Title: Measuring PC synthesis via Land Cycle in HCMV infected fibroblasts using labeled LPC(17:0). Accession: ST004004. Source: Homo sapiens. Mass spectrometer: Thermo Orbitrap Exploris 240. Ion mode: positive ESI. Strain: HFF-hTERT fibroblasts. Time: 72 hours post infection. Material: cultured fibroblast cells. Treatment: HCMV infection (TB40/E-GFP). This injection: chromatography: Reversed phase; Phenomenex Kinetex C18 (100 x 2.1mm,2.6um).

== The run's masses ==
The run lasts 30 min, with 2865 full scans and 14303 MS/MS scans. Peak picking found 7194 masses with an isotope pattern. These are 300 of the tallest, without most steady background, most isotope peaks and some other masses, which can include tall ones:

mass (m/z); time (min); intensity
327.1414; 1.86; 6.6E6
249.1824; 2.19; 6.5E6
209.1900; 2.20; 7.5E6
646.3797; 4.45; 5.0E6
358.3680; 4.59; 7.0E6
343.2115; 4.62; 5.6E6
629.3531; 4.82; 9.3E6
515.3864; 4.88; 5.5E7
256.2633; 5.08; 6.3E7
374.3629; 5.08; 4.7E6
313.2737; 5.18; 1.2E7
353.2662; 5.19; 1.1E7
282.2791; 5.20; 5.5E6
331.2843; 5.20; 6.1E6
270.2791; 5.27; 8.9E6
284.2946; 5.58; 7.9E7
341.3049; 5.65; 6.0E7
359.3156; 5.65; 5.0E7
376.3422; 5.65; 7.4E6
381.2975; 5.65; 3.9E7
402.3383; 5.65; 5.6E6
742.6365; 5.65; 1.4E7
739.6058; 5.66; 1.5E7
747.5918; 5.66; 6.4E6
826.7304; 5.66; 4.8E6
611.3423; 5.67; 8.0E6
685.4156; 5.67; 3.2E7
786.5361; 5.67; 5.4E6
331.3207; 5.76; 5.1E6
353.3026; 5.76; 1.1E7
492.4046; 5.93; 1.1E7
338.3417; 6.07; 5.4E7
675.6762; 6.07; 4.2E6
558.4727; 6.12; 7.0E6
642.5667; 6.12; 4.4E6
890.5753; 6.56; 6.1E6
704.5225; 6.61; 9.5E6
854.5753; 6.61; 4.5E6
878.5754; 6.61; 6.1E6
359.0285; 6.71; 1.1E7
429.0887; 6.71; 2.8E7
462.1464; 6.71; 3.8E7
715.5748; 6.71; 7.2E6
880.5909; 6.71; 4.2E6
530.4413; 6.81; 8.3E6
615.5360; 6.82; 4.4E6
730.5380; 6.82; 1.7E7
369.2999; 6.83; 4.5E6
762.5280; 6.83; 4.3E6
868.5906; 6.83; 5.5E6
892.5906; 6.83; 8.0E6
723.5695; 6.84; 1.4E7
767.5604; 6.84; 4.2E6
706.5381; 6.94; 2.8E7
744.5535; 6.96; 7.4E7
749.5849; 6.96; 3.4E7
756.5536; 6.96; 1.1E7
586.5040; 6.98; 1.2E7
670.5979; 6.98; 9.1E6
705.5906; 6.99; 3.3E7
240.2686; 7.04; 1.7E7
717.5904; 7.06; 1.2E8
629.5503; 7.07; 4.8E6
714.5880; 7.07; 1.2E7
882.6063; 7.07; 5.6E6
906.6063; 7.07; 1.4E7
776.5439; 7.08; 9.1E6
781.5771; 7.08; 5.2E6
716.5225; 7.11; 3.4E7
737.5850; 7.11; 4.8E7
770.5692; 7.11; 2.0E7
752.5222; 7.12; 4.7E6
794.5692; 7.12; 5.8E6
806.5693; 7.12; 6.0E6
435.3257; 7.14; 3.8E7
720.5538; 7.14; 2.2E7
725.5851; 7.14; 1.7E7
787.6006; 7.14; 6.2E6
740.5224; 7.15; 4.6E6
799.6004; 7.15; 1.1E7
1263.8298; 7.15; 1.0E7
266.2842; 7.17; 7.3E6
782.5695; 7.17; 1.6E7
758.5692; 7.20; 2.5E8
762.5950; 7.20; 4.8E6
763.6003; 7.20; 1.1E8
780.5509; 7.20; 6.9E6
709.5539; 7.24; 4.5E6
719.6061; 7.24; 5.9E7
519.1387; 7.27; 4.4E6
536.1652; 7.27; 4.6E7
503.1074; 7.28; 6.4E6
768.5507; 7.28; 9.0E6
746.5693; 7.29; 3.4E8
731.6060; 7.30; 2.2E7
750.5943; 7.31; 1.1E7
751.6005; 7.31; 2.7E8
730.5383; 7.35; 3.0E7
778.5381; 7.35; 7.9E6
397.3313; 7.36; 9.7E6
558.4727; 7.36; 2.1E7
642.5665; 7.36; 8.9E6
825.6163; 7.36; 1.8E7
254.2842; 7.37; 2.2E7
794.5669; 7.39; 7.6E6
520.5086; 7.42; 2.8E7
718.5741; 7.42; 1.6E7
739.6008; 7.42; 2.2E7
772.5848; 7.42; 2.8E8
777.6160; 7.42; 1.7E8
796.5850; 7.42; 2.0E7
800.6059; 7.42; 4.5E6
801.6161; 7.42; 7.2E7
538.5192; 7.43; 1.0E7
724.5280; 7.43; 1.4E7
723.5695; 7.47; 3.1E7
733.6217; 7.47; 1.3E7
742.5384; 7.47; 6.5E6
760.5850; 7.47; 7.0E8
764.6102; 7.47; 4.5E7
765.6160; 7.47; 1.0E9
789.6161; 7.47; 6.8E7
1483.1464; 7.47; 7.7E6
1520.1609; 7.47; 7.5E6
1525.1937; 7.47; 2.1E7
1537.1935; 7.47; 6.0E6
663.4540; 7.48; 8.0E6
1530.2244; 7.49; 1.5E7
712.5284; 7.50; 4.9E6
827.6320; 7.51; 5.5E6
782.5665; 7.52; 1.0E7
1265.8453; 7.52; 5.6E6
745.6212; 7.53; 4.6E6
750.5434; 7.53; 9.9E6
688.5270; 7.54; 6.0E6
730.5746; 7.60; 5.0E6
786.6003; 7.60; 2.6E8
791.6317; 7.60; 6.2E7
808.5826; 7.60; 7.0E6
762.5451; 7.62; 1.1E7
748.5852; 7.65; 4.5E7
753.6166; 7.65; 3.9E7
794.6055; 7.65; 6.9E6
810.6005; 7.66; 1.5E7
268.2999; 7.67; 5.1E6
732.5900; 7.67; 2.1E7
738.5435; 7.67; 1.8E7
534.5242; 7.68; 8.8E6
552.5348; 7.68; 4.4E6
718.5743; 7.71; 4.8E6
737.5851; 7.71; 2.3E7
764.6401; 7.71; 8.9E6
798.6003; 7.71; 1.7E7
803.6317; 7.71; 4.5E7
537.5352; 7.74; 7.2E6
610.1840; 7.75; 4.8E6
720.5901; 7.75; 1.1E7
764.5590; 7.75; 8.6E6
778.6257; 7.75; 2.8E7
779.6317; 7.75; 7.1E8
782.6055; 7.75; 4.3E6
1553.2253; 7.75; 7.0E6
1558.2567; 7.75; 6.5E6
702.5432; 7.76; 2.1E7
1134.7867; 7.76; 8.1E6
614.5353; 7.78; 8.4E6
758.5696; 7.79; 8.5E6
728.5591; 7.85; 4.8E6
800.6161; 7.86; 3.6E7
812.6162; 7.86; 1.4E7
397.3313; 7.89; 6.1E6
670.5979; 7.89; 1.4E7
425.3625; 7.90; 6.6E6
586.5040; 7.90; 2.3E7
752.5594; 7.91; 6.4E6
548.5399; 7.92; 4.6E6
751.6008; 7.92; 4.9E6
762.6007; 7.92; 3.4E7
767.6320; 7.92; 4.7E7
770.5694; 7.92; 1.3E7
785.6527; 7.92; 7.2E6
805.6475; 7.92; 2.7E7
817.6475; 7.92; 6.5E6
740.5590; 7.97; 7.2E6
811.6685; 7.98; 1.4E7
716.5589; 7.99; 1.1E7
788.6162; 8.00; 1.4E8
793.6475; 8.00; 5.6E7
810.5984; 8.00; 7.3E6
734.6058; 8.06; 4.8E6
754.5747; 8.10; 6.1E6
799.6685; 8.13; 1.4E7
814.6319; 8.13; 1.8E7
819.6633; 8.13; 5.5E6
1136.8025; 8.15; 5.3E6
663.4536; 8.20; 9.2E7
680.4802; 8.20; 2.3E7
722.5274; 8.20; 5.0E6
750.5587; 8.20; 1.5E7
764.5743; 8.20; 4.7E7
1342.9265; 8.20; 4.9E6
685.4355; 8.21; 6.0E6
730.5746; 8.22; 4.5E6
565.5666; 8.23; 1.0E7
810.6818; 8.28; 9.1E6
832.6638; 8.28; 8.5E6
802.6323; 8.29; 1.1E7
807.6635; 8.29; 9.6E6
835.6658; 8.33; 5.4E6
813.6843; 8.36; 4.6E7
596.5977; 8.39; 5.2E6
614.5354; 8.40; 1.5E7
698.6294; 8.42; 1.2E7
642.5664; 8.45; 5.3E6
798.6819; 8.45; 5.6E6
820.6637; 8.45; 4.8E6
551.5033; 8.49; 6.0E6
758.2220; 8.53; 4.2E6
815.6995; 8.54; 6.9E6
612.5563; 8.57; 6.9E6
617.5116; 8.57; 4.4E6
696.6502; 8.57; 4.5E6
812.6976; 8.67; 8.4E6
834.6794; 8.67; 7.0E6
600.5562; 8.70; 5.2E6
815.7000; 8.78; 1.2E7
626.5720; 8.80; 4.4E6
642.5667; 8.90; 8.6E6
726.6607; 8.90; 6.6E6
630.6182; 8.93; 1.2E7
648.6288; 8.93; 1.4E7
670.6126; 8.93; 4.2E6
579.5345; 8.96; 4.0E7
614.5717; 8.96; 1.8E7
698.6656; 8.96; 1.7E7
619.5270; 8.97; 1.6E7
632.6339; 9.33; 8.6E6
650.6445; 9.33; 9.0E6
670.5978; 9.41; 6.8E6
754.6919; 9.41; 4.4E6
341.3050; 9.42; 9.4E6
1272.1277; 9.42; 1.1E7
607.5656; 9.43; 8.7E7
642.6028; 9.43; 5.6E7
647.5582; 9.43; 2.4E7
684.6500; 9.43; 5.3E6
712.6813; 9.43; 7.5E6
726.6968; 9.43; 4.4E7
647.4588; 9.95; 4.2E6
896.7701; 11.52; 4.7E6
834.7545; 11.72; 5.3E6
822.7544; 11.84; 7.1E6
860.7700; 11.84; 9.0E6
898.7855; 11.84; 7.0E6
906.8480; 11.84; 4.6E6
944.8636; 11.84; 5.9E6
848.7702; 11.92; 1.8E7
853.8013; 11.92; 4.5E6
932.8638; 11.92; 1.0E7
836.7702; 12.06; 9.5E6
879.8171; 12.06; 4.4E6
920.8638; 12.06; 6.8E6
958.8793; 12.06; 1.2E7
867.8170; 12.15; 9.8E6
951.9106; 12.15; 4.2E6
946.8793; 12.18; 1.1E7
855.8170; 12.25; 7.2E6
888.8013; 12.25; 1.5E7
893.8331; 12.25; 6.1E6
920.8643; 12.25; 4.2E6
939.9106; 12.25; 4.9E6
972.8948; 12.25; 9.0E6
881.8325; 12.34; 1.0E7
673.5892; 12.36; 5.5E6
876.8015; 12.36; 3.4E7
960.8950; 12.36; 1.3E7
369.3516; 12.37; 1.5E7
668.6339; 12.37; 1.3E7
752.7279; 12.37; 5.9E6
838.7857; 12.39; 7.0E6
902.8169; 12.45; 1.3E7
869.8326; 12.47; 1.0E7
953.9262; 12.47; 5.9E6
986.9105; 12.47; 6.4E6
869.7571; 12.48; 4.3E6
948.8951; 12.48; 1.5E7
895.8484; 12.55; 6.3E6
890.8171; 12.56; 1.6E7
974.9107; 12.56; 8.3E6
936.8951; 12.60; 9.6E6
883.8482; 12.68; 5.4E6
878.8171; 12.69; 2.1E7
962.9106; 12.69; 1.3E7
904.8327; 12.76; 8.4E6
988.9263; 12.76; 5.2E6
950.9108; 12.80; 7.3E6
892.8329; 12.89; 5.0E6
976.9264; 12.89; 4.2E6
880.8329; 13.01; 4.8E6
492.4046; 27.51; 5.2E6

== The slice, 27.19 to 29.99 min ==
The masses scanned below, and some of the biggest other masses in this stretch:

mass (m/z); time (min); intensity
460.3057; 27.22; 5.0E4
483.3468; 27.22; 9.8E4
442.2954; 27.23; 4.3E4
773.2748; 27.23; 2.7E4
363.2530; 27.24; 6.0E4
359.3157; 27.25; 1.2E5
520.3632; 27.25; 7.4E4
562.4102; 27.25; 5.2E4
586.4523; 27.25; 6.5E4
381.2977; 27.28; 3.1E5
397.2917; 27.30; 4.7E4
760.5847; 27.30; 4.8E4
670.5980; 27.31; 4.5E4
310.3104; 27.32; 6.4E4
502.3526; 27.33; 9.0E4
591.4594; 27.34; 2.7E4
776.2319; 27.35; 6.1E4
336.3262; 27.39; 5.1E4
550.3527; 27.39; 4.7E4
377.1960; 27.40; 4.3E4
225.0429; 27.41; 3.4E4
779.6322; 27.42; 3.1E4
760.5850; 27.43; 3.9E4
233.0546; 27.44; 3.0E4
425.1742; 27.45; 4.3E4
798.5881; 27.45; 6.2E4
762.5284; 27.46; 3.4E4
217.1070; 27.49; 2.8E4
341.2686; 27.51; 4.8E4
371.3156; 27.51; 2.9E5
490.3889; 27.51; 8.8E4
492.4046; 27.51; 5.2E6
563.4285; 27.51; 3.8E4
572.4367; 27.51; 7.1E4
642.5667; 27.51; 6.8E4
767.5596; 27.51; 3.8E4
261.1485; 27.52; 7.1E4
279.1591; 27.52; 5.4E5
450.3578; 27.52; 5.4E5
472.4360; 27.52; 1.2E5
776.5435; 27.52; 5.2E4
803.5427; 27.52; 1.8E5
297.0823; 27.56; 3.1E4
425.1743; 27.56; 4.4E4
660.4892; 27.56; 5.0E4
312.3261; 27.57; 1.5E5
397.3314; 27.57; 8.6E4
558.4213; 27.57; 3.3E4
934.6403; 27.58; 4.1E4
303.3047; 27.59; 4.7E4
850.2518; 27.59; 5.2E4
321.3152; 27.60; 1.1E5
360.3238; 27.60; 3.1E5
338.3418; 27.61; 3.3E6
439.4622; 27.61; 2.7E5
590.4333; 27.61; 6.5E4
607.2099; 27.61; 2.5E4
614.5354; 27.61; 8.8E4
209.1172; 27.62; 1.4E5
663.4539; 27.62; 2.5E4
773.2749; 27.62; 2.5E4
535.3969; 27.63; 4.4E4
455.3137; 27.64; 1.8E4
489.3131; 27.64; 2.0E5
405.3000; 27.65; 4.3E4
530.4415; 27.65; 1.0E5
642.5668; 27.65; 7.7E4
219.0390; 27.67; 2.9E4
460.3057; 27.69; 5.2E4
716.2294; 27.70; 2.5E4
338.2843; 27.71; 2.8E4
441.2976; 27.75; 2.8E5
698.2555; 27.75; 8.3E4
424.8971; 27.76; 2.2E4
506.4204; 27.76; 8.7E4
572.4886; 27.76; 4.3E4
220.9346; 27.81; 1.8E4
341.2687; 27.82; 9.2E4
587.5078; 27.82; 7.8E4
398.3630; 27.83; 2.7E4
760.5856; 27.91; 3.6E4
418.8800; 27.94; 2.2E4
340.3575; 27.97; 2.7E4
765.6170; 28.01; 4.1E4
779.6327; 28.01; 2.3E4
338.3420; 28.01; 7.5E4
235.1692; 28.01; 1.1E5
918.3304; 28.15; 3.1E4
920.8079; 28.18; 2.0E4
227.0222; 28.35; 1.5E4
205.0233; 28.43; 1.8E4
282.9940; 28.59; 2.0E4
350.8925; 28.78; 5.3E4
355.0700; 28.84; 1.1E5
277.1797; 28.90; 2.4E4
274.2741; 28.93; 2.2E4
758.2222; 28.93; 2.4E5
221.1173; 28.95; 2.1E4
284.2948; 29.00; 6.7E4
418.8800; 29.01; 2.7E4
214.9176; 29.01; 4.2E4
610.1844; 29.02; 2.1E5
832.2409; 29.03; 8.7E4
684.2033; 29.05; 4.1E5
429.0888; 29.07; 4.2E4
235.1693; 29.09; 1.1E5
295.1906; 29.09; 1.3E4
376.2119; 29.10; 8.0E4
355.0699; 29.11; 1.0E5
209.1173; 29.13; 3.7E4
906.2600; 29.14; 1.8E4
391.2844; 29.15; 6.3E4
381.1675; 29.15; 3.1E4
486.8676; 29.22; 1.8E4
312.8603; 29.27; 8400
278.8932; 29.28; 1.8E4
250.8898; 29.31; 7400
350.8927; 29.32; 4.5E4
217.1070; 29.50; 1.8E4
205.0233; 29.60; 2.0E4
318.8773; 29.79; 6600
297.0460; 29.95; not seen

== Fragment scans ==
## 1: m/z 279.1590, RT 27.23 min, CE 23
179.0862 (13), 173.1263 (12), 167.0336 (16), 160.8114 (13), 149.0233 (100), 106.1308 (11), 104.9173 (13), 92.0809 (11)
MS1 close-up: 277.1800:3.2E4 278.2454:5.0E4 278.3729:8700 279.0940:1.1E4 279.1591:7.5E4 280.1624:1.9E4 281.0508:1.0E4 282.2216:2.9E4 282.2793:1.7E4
Ion C16H23O4+, likely [M+H]+ of C16H22O4; structure open.
Structure candidates for C16H22O4 [M+H]+, most likely first:
- Diisobutyl phthalate, CC(C)COC(=O)c1ccccc1C(=O)OCC(C)C 0.21
- Octyl hydrogen phthalate, CCCCCCCCOC(=O)c1ccccc1C(=O)O 0.05
- Dibutyl phthalate, CCCCOC(=O)c1ccccc1C(=O)OCCCC 0.03
- other 0.71
Assigned peaks:
- 179.0862 C14H11+
- 167.0336 C8H7O4+ (C8H16 lost)
- 149.0233 C8H5O3+ (C8H18O lost)

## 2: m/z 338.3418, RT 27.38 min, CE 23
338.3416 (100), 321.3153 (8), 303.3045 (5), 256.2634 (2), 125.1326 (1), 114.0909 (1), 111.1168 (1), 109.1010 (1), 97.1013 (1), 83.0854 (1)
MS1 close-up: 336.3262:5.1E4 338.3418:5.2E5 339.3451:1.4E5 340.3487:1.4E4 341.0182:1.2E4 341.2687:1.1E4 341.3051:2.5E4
[M+H]+ of C22H43NO. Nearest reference: FA 22:1 amide; the fit is partial.
Assigned peaks:
- 338.3416 precursor
- 321.3153 C22H41O+ (NH3 lost)
- 303.3045 C22H39+ (H2O + NH3 lost)
- 256.2634 C16H34NO+ (C6H10 lost)
- 114.0909 C6H12NO+
- 111.1168 C8H15+
- 109.1010 C8H13+
- 97.1013 C7H13+
- 83.0854 C6H11+

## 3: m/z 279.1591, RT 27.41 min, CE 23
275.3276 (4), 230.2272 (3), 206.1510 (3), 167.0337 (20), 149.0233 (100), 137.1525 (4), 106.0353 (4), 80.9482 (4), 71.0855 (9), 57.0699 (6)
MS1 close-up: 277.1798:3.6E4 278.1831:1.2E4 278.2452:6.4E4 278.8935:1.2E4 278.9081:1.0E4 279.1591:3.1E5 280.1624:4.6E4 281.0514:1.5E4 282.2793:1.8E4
The ion is C16H23O4+. Likely class: Benzene and substituted derivatives.
Assigned peaks:
- 167.0337 C8H7O4+ (C8H16 lost)
- 149.0233 C8H5O3+ (C8H18O lost)
- 71.0855 C5H11+
- 57.0699 C4H9+

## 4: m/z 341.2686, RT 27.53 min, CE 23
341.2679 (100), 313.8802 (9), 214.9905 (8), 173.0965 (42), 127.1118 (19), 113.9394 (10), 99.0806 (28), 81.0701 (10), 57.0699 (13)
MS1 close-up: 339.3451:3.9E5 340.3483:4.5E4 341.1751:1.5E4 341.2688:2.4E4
The ion is C20H37O4+.
Assigned peaks:
- 341.2679 precursor
- 173.0965 C12H13O+
- 127.1118 C8H15O+
- 99.0806 C6H11O+
- 81.0701 C6H9+
- 57.0699 C4H9+

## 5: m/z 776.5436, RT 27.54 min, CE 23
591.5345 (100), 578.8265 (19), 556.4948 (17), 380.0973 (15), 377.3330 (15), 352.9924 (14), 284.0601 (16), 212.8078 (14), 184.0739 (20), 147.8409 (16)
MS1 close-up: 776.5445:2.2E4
PS 35:1, C41H78NO10P, [M+H]+; phosphatidylserine by its class-specific fragments.
Assigned peaks:
- 591.5345 C38H71O4+ (C3H8NO6P lost)
- 556.4948 C33H66NO5+
- 284.0601 C16H13O3P+•

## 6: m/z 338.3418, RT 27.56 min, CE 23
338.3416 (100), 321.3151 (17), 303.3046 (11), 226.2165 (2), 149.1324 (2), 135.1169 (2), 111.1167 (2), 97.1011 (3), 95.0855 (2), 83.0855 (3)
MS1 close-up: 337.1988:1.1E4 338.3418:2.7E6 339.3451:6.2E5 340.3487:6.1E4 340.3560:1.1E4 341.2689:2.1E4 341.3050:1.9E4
The ion is C22H44NO+. Likely class: Fatty Acyls.
Assigned peaks:
- 338.3416 precursor
- 321.3151 C22H41O+ (NH3 lost)
- 303.3046 C22H39+ (H2O + NH3 lost)
- 226.2165 C14H28NO+ (C8H16 lost)
- 149.1324 C11H17+
- 135.1169 C10H15+
- 111.1167 C8H15+
- 97.1011 C7H13+
- 95.0855 C7H11+
- 83.0855 C6H11+

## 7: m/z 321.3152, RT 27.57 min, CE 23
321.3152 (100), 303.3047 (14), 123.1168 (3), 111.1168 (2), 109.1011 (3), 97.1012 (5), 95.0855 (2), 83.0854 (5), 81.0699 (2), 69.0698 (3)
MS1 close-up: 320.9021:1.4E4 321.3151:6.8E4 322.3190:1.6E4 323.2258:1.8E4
Appears at about the same time as scan 2, and the two masses fit one molecule, C22H43NO, as [M+H]+ there and [M+H-NH3]+ here. So this ion is probably C22H41O+.
Assigned peaks:
- 321.3152 precursor
- 303.3047 C22H39+ (H2O lost)
- 123.1168 C9H15+ (C13H26O lost)
- 111.1168 C8H15+
- 109.1011 C8H13+
- 97.1012 C7H13+
- 95.0855 C7H11+
- 83.0854 C6H11+
- 81.0699 C6H9+
- 69.0698 C5H9+

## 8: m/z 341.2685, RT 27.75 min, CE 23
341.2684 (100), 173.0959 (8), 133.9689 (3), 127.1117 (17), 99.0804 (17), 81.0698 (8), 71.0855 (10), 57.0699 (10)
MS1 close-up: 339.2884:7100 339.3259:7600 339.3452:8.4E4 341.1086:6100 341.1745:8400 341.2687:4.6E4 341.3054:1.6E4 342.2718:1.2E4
The ion is C20H37O4+.
Assigned peaks:
- 341.2684 precursor
- 173.0959 C12H13O+
- 127.1117 C8H15O+
- 99.0804 C6H11O+
- 81.0698 C6H9+
- 71.0855 C5H11+
- 57.0699 C4H9+

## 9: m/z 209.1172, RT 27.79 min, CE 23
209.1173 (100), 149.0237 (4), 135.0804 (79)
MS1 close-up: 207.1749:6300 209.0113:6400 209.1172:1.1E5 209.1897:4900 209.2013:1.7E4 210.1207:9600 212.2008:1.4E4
The ion is C12H17O3+.
Assigned peaks:
- 209.1173 precursor
- 135.0804 C9H11O+ (C3H6O2 lost)

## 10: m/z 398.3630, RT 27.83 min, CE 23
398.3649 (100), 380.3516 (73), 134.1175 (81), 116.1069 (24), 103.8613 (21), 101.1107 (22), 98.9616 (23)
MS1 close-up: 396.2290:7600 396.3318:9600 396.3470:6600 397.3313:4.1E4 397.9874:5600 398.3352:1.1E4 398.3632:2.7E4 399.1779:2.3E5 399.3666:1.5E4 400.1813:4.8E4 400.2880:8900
Ion C24H48NO3+, likely [M+H]+ of C24H47NO3; structure open. Likely class: Fatty Acyls.
Assigned peaks:
- 398.3649 precursor
- 380.3516 C24H46NO2+ (H2O lost)
- 134.1175 C6H16NO2+
- 116.1069 C6H14NO+

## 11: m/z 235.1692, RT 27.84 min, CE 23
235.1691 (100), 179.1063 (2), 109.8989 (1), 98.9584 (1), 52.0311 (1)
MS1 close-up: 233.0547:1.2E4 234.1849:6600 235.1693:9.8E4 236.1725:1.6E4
The ion is C15H23O2+.
Assigned peaks:
- 235.1691 precursor
- 179.1063 C11H15O2+ (C4H8 lost)

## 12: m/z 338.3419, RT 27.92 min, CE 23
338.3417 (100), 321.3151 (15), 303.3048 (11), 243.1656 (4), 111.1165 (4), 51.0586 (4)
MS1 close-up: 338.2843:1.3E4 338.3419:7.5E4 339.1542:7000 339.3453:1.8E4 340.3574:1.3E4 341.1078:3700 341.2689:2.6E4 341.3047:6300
The ion is C22H44NO+.
Assigned peaks:
- 338.3417 precursor
- 321.3151 C22H41O+ (NH3 lost)
- 303.3048 C22H39+ (H2O + NH3 lost)
- 111.1165 C8H15+

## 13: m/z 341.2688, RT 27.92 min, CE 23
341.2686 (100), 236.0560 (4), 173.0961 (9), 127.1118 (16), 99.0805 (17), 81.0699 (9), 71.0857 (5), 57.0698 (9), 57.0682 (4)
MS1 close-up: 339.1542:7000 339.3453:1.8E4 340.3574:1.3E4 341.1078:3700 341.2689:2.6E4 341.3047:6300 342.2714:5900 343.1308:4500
The ion is C20H37O4+.
Assigned peaks:
- 341.2686 precursor
- 173.0961 C12H13O+
- 127.1118 C8H15O+
- 99.0805 C6H11O+
- 81.0699 C6H9+
- 71.0857 C5H11+
- 57.0698 C4H9+

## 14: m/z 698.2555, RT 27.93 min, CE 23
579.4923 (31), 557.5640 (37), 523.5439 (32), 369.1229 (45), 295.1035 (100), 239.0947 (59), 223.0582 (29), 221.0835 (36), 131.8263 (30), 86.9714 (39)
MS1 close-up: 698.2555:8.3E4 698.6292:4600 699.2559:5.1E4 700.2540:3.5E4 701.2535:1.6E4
Not annotated.

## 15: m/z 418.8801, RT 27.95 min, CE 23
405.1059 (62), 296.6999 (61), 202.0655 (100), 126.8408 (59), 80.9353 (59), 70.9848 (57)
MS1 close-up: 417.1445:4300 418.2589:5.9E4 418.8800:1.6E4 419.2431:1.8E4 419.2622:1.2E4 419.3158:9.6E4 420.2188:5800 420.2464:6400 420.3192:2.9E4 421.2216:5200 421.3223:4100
Reads as inorganic or metal-containing ion. The spectrum may be mixed.

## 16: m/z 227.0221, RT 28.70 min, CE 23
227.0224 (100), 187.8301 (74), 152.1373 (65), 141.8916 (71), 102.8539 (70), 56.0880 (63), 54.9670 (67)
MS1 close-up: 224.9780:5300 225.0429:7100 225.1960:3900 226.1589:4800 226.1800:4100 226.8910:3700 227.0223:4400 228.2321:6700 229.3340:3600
Reads as inorganic or metal-containing ion.

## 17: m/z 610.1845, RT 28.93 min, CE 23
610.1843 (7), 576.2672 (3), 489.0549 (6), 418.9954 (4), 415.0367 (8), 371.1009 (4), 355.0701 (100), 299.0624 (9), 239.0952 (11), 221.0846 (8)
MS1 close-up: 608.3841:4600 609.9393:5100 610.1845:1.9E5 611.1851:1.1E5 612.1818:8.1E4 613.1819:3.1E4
Reads as siloxane background ion.

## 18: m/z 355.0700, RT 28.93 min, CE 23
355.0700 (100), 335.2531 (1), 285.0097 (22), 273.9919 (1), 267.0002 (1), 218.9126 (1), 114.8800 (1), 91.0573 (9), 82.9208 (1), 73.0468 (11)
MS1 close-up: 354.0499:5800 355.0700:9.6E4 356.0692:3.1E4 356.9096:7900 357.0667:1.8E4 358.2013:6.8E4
Reads as siloxane background ion.

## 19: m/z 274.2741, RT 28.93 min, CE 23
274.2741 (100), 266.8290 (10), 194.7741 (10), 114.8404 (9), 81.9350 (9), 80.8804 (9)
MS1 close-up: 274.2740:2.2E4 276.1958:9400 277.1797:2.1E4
Tentative composition C16H36NO2+.

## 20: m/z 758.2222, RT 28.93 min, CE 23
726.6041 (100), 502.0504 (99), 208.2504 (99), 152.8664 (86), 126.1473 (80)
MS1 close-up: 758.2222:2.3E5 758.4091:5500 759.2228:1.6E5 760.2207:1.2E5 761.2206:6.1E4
Reads as siloxane background ion. This scan alone may not settle the call.

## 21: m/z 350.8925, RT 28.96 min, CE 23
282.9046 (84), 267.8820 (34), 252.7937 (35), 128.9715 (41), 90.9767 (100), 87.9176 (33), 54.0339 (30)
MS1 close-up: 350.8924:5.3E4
Reads as inorganic or metal-containing ion.

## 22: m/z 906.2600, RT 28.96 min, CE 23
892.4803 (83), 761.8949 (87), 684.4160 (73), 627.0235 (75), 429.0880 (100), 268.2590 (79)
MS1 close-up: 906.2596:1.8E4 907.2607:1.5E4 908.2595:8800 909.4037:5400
Reads as siloxane background ion. This scan alone may not settle the call.

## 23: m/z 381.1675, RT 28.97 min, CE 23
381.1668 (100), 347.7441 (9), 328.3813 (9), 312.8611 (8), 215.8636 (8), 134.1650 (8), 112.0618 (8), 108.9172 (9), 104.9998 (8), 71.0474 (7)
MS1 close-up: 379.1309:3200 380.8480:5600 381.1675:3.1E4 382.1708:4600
Tentative composition C21H26NaO5+. Another ion of the same compound would help confirm this.

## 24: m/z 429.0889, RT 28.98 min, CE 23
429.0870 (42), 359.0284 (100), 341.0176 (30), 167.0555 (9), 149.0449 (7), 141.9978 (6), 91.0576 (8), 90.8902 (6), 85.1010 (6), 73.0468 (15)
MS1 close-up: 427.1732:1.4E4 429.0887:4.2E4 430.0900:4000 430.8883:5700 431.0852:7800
Reads as siloxane background ion.

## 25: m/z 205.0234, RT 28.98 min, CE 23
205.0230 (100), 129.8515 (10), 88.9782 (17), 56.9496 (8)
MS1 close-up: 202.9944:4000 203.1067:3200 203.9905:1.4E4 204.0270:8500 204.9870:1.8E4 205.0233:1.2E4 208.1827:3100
Reads as inorganic or metal-containing ion. This scan alone may not settle the call. The spectrum may be mixed.

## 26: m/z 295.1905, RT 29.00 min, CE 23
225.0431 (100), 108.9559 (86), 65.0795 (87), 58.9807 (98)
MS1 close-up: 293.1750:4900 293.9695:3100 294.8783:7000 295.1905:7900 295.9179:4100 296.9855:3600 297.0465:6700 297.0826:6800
Tentative composition C17H27O4+. Another ion of the same compound would help confirm this. Some main peaks are unassigned, so the spectrum may be mixed.

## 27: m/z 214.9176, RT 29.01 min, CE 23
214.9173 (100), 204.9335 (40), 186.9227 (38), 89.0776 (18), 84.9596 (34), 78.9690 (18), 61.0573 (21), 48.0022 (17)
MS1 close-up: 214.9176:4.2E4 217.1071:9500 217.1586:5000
Reads as inorganic or metal-containing ion.

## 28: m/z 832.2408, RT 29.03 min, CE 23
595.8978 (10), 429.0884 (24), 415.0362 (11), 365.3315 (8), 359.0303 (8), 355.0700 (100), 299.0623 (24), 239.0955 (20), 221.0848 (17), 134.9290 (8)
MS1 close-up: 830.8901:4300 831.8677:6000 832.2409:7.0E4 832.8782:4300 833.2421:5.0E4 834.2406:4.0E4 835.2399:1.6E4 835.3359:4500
Reads as siloxane background ion.

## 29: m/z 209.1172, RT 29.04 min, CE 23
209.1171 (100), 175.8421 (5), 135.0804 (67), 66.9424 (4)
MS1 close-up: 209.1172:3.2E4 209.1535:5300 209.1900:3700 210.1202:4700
The ion is C12H17O3+.
Assigned peaks:
- 209.1171 precursor
- 135.0804 C9H11O+ (C3H6O2 lost)

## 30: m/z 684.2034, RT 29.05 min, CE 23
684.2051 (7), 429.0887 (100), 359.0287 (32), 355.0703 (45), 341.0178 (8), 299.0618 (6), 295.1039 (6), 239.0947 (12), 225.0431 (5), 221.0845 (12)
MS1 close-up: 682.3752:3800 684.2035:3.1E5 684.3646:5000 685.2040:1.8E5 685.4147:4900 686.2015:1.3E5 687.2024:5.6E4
Reads as siloxane background ion.

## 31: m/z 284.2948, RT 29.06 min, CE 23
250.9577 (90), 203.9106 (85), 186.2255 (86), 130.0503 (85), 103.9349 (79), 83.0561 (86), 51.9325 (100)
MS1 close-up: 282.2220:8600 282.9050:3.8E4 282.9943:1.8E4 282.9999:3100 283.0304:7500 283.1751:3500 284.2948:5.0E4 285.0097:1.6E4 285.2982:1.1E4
Tentative composition C18H38NO+. Some main peaks are unassigned, so the spectrum may be mixed.

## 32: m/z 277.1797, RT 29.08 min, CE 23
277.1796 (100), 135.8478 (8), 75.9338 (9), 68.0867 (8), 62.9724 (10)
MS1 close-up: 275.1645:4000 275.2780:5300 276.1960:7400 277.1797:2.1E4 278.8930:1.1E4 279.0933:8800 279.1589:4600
Tentative composition C17H25O3+. This scan alone may not settle the call.

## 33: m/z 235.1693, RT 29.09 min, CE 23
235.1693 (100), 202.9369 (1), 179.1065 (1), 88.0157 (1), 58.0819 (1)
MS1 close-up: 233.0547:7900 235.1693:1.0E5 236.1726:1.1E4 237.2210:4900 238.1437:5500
Tentative composition C15H23O2+.

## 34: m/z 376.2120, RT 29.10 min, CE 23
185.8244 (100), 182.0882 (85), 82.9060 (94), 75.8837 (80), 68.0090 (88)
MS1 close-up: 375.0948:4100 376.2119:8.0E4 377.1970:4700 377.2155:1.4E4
Tentative composition C21H30NO5+. This scan alone may not settle the call. Some main peaks are unassigned, so the spectrum may be mixed.

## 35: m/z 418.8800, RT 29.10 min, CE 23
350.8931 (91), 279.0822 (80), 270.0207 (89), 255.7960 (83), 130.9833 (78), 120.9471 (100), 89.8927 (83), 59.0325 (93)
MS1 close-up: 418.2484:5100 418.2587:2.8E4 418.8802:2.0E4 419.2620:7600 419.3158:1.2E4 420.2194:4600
Reads as inorganic or metal-containing ion. The spectrum may be mixed.

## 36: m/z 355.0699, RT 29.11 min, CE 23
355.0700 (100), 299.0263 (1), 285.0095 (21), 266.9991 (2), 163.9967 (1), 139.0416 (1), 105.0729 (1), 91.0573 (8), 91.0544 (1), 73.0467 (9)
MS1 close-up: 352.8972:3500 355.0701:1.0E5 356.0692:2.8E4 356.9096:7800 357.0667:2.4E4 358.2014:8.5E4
Reads as siloxane background ion.

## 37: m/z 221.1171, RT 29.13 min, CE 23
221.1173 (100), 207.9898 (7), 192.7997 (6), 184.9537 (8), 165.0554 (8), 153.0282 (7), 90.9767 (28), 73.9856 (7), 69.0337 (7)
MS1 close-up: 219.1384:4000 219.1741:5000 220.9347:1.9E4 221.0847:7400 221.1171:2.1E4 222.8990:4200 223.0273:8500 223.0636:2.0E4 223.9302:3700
Tentative composition C13H17O3+. May be an in-source fragment. The spectrum may be mixed.

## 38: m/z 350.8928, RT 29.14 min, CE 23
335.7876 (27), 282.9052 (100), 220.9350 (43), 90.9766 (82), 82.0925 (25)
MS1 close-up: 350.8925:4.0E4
Reads as inorganic or metal-containing ion.

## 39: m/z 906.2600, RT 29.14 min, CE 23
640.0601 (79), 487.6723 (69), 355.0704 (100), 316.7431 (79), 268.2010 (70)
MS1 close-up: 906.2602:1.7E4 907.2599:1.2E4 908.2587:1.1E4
Reads as siloxane background ion. This scan alone may not settle the call.

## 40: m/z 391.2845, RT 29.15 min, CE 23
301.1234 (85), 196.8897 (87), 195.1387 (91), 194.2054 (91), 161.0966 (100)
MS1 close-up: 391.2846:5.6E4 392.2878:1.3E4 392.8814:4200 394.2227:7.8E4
Tentative composition C24H39O4+. Some main peaks are unassigned, so the spectrum may be mixed.

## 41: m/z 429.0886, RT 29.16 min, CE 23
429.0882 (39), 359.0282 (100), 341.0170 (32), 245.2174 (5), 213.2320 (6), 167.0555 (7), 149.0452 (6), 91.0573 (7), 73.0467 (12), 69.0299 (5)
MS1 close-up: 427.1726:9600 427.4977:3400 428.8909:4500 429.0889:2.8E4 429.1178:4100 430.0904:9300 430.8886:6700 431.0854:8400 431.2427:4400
Reads as siloxane background ion.

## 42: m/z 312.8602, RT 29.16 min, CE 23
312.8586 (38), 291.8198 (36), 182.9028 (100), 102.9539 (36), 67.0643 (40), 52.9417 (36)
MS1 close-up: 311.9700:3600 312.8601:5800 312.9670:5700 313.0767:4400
Reads as inorganic or metal-containing ion. The spectrum may be mixed.

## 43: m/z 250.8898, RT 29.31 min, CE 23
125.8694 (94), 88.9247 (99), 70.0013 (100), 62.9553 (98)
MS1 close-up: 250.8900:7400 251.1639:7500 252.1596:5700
Reads as inorganic or metal-containing ion. The spectrum may be mixed.

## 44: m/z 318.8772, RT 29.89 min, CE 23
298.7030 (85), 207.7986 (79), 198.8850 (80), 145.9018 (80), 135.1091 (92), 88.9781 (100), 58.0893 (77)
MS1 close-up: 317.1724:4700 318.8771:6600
Reads as inorganic or metal-containing ion.

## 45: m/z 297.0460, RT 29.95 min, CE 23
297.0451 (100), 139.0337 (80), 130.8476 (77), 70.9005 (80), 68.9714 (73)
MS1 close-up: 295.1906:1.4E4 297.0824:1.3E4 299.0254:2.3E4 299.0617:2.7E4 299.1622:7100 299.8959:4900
Reads as inorganic or metal-containing ion.

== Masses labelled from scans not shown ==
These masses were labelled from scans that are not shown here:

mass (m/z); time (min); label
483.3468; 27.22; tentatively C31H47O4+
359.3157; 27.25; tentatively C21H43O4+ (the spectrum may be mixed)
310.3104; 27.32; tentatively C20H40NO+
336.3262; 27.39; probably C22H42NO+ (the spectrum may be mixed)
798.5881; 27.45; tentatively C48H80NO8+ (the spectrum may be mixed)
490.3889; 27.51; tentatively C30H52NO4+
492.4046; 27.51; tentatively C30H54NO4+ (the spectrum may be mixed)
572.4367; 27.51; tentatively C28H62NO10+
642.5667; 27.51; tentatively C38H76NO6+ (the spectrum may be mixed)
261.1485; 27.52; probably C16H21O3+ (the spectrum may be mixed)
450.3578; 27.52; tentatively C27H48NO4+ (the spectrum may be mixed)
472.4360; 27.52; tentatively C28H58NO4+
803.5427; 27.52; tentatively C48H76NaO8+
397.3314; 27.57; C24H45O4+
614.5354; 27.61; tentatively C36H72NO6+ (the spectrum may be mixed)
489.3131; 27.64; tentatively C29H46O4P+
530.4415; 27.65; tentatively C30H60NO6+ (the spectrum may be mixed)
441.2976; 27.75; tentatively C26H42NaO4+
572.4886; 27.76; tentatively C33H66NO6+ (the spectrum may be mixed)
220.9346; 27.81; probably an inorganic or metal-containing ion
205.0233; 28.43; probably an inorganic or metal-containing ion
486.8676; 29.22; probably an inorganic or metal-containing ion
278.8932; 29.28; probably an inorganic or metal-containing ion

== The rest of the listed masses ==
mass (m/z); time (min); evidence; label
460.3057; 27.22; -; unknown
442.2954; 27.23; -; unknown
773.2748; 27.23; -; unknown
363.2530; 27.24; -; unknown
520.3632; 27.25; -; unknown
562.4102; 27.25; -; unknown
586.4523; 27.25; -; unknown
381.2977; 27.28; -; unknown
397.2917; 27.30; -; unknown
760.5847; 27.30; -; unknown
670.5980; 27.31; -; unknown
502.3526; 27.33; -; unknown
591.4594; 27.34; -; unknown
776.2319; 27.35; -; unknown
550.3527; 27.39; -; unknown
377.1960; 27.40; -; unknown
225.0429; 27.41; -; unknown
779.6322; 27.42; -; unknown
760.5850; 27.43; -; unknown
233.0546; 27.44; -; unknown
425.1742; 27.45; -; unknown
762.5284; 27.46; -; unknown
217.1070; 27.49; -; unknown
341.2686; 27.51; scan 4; C20H37O4+
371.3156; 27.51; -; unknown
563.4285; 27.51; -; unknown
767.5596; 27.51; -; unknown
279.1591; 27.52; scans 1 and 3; probably C16H22O4 [M+H]+
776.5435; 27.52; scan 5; PS 35:1, C41H78NO10P [M+H]+
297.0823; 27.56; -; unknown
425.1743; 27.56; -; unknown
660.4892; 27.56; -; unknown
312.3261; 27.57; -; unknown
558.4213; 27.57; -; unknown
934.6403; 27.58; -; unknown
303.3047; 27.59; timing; probably an in-source fragment of the molecule that gives 338.3418 (tentatively FA 22:1 amide or an isomer), usually a lab contaminant
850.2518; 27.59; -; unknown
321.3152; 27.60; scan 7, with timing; probably [M+H-NH3]+ of the molecule that gives 338.3418 (tentatively FA 22:1 amide or an isomer), usually a lab contaminant
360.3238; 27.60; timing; probably [M+Na]+ of the molecule that gives 338.3418 (tentatively FA 22:1 amide or an isomer), usually a lab contaminant
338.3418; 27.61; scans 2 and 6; tentatively FA 22:1 amide or an isomer, C22H43NO [M+H]+, usually a lab contaminant
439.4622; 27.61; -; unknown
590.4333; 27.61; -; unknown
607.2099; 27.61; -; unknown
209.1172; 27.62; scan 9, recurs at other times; C12H17O3+ (perhaps background, or a peak's tail)
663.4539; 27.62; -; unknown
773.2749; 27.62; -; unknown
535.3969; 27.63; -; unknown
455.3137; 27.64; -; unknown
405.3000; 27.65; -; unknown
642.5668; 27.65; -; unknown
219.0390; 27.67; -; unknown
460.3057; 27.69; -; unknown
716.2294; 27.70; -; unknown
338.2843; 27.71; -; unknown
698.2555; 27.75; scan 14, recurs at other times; unknown (perhaps background, or a peak's tail)
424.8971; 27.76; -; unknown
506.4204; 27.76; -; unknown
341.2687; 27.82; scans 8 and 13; C20H37O4+
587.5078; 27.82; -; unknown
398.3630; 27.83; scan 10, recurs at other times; probably C24H47NO3 [M+H]+ (perhaps background, or a peak's tail)
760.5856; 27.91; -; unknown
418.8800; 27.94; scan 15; probably an inorganic or metal-containing ion
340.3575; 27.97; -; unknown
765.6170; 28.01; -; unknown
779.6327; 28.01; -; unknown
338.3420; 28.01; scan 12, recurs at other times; C22H44NO+ (perhaps background, or a peak's tail)
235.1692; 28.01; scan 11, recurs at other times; C15H23O2+ (perhaps background, or a peak's tail)
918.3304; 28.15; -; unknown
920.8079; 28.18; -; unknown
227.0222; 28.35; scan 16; probably an inorganic or metal-containing ion
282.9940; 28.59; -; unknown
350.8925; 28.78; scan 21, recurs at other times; probably an inorganic or metal-containing ion (perhaps background, or a peak's tail)
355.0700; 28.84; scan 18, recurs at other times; probably a siloxane background ion (perhaps background, or a peak's tail)
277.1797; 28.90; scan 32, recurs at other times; tentatively C17H25O3+ (perhaps background, or a peak's tail)
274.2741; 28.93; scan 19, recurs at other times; tentatively C16H36NO2+ (perhaps background, or a peak's tail)
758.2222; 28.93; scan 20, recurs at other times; probably a siloxane background ion (perhaps background, or a peak's tail)
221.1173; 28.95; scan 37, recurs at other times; tentatively C13H17O3+ (the spectrum may be mixed) (perhaps background, or a peak's tail)
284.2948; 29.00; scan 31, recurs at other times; tentatively C18H38NO+ (the spectrum may be mixed) (perhaps background, or a peak's tail)
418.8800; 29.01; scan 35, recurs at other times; probably an inorganic or metal-containing ion (perhaps background, or a peak's tail)
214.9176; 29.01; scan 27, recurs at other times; probably an inorganic or metal-containing ion (perhaps background, or a peak's tail)
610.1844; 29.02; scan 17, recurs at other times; probably a siloxane background ion (perhaps background, or a peak's tail)
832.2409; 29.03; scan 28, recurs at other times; probably a siloxane background ion (perhaps background, or a peak's tail)
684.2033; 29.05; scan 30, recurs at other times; probably a siloxane background ion (perhaps background, or a peak's tail)
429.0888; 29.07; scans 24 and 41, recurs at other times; probably a siloxane background ion (perhaps background, or a peak's tail)
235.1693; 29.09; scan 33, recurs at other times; tentatively C15H23O2+ (perhaps background, or a peak's tail)
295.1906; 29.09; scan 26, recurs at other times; tentatively C17H27O4+ (the spectrum may be mixed) (perhaps background, or a peak's tail)
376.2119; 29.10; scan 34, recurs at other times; tentatively C21H30NO5+ (the spectrum may be mixed) (perhaps background, or a peak's tail)
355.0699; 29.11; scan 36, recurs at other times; probably a siloxane background ion (perhaps background, or a peak's tail)
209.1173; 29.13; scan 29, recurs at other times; C12H17O3+ (perhaps background, or a peak's tail)
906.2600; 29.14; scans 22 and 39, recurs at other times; probably a siloxane background ion (perhaps background, or a peak's tail)
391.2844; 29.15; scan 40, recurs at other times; tentatively C24H39O4+ (the spectrum may be mixed) (perhaps background, or a peak's tail)
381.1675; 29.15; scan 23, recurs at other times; tentatively C21H26NaO5+ (perhaps background, or a peak's tail)
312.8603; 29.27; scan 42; probably an inorganic or metal-containing ion
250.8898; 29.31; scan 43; probably an inorganic or metal-containing ion
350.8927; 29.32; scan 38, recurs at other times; probably an inorganic or metal-containing ion (perhaps background, or a peak's tail)
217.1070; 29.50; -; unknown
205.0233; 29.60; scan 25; probably an inorganic or metal-containing ion
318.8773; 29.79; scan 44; probably an inorganic or metal-containing ion
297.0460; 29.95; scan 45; probably an inorganic or metal-containing ion (not in the survey scan, so doubtful)

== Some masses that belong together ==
- At 27.61 min, 4 masses probably come from one molecule, tentatively FA 22:1 amide or an isomer (C22H43NO), usually a lab contaminant: 338.3418 [M+H]+, 360.3238 [M+Na]+, 321.3152 [M+H-NH3]+ and 303.3047 fragment.